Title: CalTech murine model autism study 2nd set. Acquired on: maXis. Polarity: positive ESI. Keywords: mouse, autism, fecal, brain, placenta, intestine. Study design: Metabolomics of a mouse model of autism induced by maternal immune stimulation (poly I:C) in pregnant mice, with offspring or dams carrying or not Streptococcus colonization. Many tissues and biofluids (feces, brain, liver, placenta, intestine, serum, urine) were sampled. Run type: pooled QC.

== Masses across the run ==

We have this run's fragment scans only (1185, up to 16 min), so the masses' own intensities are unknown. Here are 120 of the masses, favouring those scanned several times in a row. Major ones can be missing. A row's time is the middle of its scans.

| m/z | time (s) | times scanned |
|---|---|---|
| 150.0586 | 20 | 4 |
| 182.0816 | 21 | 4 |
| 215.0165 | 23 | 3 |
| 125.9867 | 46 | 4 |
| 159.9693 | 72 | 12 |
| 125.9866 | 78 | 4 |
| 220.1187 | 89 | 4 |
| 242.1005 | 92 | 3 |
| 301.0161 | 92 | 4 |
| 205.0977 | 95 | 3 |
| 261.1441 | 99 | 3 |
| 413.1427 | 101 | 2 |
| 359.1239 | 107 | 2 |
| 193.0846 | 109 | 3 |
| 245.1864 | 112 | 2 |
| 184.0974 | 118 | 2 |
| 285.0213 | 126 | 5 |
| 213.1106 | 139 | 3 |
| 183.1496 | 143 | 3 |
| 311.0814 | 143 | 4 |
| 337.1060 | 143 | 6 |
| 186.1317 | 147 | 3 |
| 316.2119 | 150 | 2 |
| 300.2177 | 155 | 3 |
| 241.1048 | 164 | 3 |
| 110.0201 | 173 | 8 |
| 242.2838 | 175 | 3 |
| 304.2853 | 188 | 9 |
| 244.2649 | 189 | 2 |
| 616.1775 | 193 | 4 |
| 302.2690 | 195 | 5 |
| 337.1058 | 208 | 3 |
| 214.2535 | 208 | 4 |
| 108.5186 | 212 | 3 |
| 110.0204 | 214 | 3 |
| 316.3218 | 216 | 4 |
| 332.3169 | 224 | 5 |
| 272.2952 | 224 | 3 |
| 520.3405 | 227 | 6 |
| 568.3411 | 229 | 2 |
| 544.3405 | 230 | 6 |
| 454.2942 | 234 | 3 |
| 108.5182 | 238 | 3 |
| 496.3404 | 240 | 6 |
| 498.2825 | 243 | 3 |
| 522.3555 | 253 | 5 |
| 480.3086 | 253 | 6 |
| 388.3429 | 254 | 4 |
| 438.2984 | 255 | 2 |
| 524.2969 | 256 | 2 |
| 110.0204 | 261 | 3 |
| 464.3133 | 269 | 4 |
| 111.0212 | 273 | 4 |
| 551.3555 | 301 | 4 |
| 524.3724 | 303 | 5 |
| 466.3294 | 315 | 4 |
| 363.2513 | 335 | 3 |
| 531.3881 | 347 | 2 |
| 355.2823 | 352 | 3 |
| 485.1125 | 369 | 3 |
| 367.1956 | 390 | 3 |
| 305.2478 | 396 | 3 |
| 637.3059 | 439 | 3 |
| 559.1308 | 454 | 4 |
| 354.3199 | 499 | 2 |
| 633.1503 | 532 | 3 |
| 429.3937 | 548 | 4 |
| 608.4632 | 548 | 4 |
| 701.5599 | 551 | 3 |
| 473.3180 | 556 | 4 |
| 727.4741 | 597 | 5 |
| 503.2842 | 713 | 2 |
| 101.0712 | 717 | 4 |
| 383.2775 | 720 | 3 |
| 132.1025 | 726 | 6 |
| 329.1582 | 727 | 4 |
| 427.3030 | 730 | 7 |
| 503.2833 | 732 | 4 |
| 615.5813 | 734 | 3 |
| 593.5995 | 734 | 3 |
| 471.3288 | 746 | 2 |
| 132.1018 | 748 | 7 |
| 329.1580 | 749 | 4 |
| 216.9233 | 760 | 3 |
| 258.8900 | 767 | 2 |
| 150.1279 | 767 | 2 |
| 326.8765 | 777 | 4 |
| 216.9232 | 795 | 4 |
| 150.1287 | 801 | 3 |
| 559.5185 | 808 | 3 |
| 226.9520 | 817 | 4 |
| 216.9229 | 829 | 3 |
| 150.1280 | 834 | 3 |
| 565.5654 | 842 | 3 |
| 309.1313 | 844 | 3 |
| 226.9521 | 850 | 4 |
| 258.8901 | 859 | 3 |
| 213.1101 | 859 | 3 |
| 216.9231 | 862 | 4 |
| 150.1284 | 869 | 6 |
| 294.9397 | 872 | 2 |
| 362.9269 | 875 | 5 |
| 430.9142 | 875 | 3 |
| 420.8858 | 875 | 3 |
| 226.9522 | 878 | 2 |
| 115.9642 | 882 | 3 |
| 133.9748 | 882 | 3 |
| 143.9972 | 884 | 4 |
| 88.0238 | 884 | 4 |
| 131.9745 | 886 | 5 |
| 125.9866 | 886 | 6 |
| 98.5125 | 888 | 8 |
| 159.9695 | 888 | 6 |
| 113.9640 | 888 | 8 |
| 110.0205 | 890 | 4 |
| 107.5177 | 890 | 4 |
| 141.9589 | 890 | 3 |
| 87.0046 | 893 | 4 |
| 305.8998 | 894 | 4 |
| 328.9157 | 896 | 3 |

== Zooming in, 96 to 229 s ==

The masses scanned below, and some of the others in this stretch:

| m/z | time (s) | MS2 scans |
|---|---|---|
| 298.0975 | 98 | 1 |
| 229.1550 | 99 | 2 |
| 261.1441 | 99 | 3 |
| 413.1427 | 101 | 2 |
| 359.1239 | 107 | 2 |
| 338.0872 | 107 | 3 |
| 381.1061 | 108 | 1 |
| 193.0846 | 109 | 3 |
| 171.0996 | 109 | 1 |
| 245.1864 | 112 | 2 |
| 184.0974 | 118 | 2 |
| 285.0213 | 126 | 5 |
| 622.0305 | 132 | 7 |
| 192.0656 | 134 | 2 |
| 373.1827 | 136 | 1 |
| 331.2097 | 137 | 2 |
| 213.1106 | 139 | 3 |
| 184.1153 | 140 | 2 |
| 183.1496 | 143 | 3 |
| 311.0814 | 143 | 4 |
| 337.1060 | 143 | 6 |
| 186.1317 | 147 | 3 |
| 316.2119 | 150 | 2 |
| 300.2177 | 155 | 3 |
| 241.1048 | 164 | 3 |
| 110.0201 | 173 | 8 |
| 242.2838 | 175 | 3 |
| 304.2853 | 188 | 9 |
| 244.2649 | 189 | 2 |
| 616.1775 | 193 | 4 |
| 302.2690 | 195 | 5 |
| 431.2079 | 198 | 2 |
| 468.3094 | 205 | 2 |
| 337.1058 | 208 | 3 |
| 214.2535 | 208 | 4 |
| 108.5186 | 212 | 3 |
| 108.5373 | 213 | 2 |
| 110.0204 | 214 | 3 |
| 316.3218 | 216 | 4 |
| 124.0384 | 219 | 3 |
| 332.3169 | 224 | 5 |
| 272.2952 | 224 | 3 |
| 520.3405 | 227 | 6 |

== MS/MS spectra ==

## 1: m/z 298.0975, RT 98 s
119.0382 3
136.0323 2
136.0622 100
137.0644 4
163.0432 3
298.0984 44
[M+H]+ of C11H15N5O3S: 5'-methylthioadenosine, CSCC1OC(n2cnc3c(N)ncnc32)C(O)C1O, or an isomer much like it. Confidence 0.95. Likely class: 5'-deoxyribonucleosides.
Fragment ions: 136.0622: C5H6N5+; 298.0984: precursor
Candidates for C11H15N5O3S [M+H]+, with the chance of each: 5'-methylthioadenosine, CSCC1OC(n2cnc3c(N)ncnc32)C(O)C1O 0.47; other 0.53

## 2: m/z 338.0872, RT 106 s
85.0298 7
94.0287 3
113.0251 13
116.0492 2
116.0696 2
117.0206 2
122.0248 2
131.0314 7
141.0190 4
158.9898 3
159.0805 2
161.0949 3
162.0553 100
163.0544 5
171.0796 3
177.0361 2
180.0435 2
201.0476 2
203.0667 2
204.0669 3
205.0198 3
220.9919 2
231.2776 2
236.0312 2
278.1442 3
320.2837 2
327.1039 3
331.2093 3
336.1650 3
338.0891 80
C15H16NO8+; most likely C15H15NO8 as [M+H]+. No structure assigned. Confidence 0.93. Likely class: Organooxygen compounds.
Fragment ions: 85.0298: C4H5O2+; 141.0190: C6H5O4+; 162.0553: C9H8NO2+; 163.0544: C13H7+; 338.0891: precursor
Candidates for C15H15NO8 [M+H]+, with the chance of each: O=C(O)C1OC(Oc2cnc3c(O)cccc3c2)C(O)C(O)C1O 0.10; other 0.90

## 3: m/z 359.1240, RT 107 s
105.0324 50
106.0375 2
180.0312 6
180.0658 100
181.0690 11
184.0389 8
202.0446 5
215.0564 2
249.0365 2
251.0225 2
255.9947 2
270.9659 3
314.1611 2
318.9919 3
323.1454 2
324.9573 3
Composition C18H19N2O6+; not identified further. Confidence 0.99. Likely class: Benzene and substituted derivatives.
Fragment ions: 105.0324: C7H5O+; 180.0658: C9H10NO3+; 184.0389: C11H6NO2+

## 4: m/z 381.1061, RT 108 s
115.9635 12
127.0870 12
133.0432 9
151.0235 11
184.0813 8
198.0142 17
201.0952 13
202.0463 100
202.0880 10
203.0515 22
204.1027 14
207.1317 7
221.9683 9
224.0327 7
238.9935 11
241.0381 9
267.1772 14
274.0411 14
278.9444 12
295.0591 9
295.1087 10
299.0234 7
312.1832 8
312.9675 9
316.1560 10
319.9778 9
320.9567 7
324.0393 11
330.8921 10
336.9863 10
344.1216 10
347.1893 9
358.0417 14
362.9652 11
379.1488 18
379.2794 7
Composition C18H18N2NaO6+; not identified further. This ion alone may not settle the call. Confidence 0.97.
Fragment ions: 127.0870: C6H11N2O+; 151.0235: C4H7O6+; 202.0463: C9H9NNaO3+; 202.0880: C12H12NO2+; 204.1027: C12H14NO2+; 224.0327: C11H7NNaO3+; 295.1087: C17H15N2O3+ (CH3NaO3 lost)

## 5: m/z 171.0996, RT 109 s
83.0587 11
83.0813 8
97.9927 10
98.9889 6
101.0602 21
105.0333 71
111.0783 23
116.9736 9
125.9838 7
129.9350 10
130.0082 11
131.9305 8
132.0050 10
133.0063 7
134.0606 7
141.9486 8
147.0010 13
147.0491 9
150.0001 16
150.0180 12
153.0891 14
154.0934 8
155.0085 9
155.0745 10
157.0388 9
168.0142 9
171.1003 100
Precursor loses H2O to 153.0891, C2H4O2 to 111.0783.

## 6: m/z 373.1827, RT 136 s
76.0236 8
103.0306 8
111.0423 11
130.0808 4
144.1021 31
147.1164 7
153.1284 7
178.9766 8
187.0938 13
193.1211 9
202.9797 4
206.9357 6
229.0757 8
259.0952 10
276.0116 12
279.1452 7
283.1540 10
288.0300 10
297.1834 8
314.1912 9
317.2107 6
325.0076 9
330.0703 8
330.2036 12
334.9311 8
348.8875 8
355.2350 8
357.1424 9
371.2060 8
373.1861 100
Precursor loses C6H12O6 to 193.1211.

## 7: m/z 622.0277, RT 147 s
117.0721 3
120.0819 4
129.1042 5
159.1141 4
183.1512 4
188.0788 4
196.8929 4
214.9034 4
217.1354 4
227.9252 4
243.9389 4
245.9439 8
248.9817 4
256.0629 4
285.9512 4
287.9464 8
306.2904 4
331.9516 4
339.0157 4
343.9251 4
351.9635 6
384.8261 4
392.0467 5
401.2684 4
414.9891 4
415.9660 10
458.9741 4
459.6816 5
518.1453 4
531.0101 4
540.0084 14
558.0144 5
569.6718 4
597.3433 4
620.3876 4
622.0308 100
Precursor loses CH2O2 + H2O to 558.0144.

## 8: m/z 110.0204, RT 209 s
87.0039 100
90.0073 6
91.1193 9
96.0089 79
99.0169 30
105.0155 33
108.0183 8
Unknown.

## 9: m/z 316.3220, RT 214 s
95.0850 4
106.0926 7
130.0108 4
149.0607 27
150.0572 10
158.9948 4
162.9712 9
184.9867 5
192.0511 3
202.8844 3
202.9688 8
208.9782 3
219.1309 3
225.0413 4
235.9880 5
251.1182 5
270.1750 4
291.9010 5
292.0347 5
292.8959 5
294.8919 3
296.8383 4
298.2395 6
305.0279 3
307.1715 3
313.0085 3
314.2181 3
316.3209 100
Best ion formula, uncertain: C19H42NO2+.

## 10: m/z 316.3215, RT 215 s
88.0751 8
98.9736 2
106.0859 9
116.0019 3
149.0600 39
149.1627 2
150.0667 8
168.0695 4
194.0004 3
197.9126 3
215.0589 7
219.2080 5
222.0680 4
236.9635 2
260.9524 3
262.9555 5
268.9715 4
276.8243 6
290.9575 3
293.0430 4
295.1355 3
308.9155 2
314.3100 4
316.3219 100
Best ion formula, uncertain: C19H42NO2+. A better scan would help confirm this.

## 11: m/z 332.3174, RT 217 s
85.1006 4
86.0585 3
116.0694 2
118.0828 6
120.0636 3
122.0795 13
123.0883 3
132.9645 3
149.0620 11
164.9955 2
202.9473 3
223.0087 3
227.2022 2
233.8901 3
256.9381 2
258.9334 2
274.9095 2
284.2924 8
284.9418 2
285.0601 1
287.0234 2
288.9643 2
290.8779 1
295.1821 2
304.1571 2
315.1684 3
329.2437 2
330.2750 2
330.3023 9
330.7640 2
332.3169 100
Best ion formula, uncertain: C19H42NO3+. A better scan would help confirm this.

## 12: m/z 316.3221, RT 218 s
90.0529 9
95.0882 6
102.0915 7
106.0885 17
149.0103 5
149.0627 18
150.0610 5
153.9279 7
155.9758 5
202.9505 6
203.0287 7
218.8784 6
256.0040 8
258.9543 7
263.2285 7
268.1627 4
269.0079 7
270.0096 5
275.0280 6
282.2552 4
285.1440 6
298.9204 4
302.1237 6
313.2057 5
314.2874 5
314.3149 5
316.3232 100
Best ion formula, uncertain: C19H42NO2+. A better scan would help confirm this.

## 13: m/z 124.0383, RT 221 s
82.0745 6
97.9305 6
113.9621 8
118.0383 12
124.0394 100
Best ion formula, uncertain: C6H6NO2+. A better scan would help confirm this.

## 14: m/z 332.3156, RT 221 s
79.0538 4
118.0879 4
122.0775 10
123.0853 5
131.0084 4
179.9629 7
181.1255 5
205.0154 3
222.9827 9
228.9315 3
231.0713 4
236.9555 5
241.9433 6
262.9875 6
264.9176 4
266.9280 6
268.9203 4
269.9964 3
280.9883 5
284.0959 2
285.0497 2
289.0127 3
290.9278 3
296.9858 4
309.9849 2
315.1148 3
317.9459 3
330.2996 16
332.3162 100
Best ion formula, uncertain: C19H42NO3+. A better scan would help confirm this.

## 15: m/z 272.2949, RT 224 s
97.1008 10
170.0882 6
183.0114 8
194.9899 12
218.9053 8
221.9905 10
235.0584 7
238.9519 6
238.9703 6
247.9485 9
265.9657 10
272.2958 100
Best ion formula, uncertain: C17H38NO+. A better scan would help confirm this.

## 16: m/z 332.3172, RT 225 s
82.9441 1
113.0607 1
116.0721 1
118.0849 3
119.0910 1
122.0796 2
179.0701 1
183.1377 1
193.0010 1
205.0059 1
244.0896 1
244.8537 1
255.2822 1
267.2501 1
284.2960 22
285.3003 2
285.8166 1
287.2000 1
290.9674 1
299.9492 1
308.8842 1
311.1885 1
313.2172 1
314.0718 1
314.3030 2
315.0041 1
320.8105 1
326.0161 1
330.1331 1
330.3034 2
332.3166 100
Composition C19H42NO3+; not identified further. A better scan would help confirm this. Confidence 0.92.
Fragment ions: 113.0607: C6H9O2+; 284.2960: C18H38NO+ (CH4O2 lost); 332.3166: precursor

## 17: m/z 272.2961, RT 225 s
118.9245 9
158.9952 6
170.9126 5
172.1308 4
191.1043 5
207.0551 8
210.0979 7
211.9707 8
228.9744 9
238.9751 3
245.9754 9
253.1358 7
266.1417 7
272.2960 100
Best ion formula, uncertain: C17H38NO+. A better scan would help confirm this.

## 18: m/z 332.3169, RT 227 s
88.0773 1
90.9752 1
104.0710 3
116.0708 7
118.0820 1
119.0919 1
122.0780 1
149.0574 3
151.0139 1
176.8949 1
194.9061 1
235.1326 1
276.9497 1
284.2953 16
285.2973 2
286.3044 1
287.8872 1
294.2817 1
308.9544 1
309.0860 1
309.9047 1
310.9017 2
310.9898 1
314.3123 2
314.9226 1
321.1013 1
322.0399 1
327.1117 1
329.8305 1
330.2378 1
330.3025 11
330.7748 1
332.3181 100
Best ion formula, uncertain: C19H42NO3+. Confidence 0.57.
Fragment ions: 104.0710: C4H10NO2+; 116.0708: C5H10NO2+; 284.2953: C18H38NO+ (CH4O2 lost); 332.3181: precursor

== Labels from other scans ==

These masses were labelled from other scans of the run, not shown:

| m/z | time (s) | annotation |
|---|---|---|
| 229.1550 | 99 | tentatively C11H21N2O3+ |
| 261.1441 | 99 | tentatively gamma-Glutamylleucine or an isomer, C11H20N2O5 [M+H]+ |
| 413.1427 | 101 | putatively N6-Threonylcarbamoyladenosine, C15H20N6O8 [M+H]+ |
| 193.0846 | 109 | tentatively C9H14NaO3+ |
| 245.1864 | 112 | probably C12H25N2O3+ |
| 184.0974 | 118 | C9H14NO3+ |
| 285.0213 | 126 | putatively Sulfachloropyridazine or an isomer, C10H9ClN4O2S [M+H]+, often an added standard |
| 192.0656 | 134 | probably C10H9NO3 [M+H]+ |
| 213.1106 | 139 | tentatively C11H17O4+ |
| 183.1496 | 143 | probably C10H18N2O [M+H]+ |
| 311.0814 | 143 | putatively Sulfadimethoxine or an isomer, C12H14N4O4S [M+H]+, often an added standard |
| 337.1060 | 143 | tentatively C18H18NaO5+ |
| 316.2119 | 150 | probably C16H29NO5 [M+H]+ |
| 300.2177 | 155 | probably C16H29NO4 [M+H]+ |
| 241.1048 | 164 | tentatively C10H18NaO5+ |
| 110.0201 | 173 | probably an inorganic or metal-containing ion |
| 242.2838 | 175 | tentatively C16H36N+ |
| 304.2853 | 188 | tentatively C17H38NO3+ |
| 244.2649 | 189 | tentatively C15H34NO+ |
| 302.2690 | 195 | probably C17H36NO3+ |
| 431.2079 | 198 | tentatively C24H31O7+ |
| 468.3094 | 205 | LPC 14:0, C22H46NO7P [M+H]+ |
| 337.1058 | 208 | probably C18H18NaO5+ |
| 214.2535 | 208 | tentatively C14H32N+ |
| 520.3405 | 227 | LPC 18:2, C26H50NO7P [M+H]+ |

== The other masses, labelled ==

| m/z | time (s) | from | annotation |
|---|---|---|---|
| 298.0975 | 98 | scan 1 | 5'-methylthioadenosine or an isomer, C11H15N5O3S [M+H]+ |
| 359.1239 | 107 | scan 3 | C18H19N2O6+ |
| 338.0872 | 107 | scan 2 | probably C15H15NO8 [M+H]+ |
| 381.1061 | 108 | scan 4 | probably C18H18N2NaO6+ |
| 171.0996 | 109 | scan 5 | unknown |
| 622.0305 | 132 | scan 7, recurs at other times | unknown (perhaps background, or a peak's tail) |
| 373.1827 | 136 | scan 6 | unknown |
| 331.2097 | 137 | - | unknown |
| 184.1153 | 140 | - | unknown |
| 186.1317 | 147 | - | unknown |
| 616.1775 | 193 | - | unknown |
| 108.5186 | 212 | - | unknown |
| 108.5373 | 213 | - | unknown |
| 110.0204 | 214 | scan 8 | unknown |
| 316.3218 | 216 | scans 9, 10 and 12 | tentatively C19H42NO2+ |
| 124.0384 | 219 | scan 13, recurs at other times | tentatively C6H6NO2+ (perhaps background, or a peak's tail) |
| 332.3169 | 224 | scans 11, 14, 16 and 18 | tentatively C19H42NO3+ |
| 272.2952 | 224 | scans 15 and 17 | tentatively C17H38NO+ |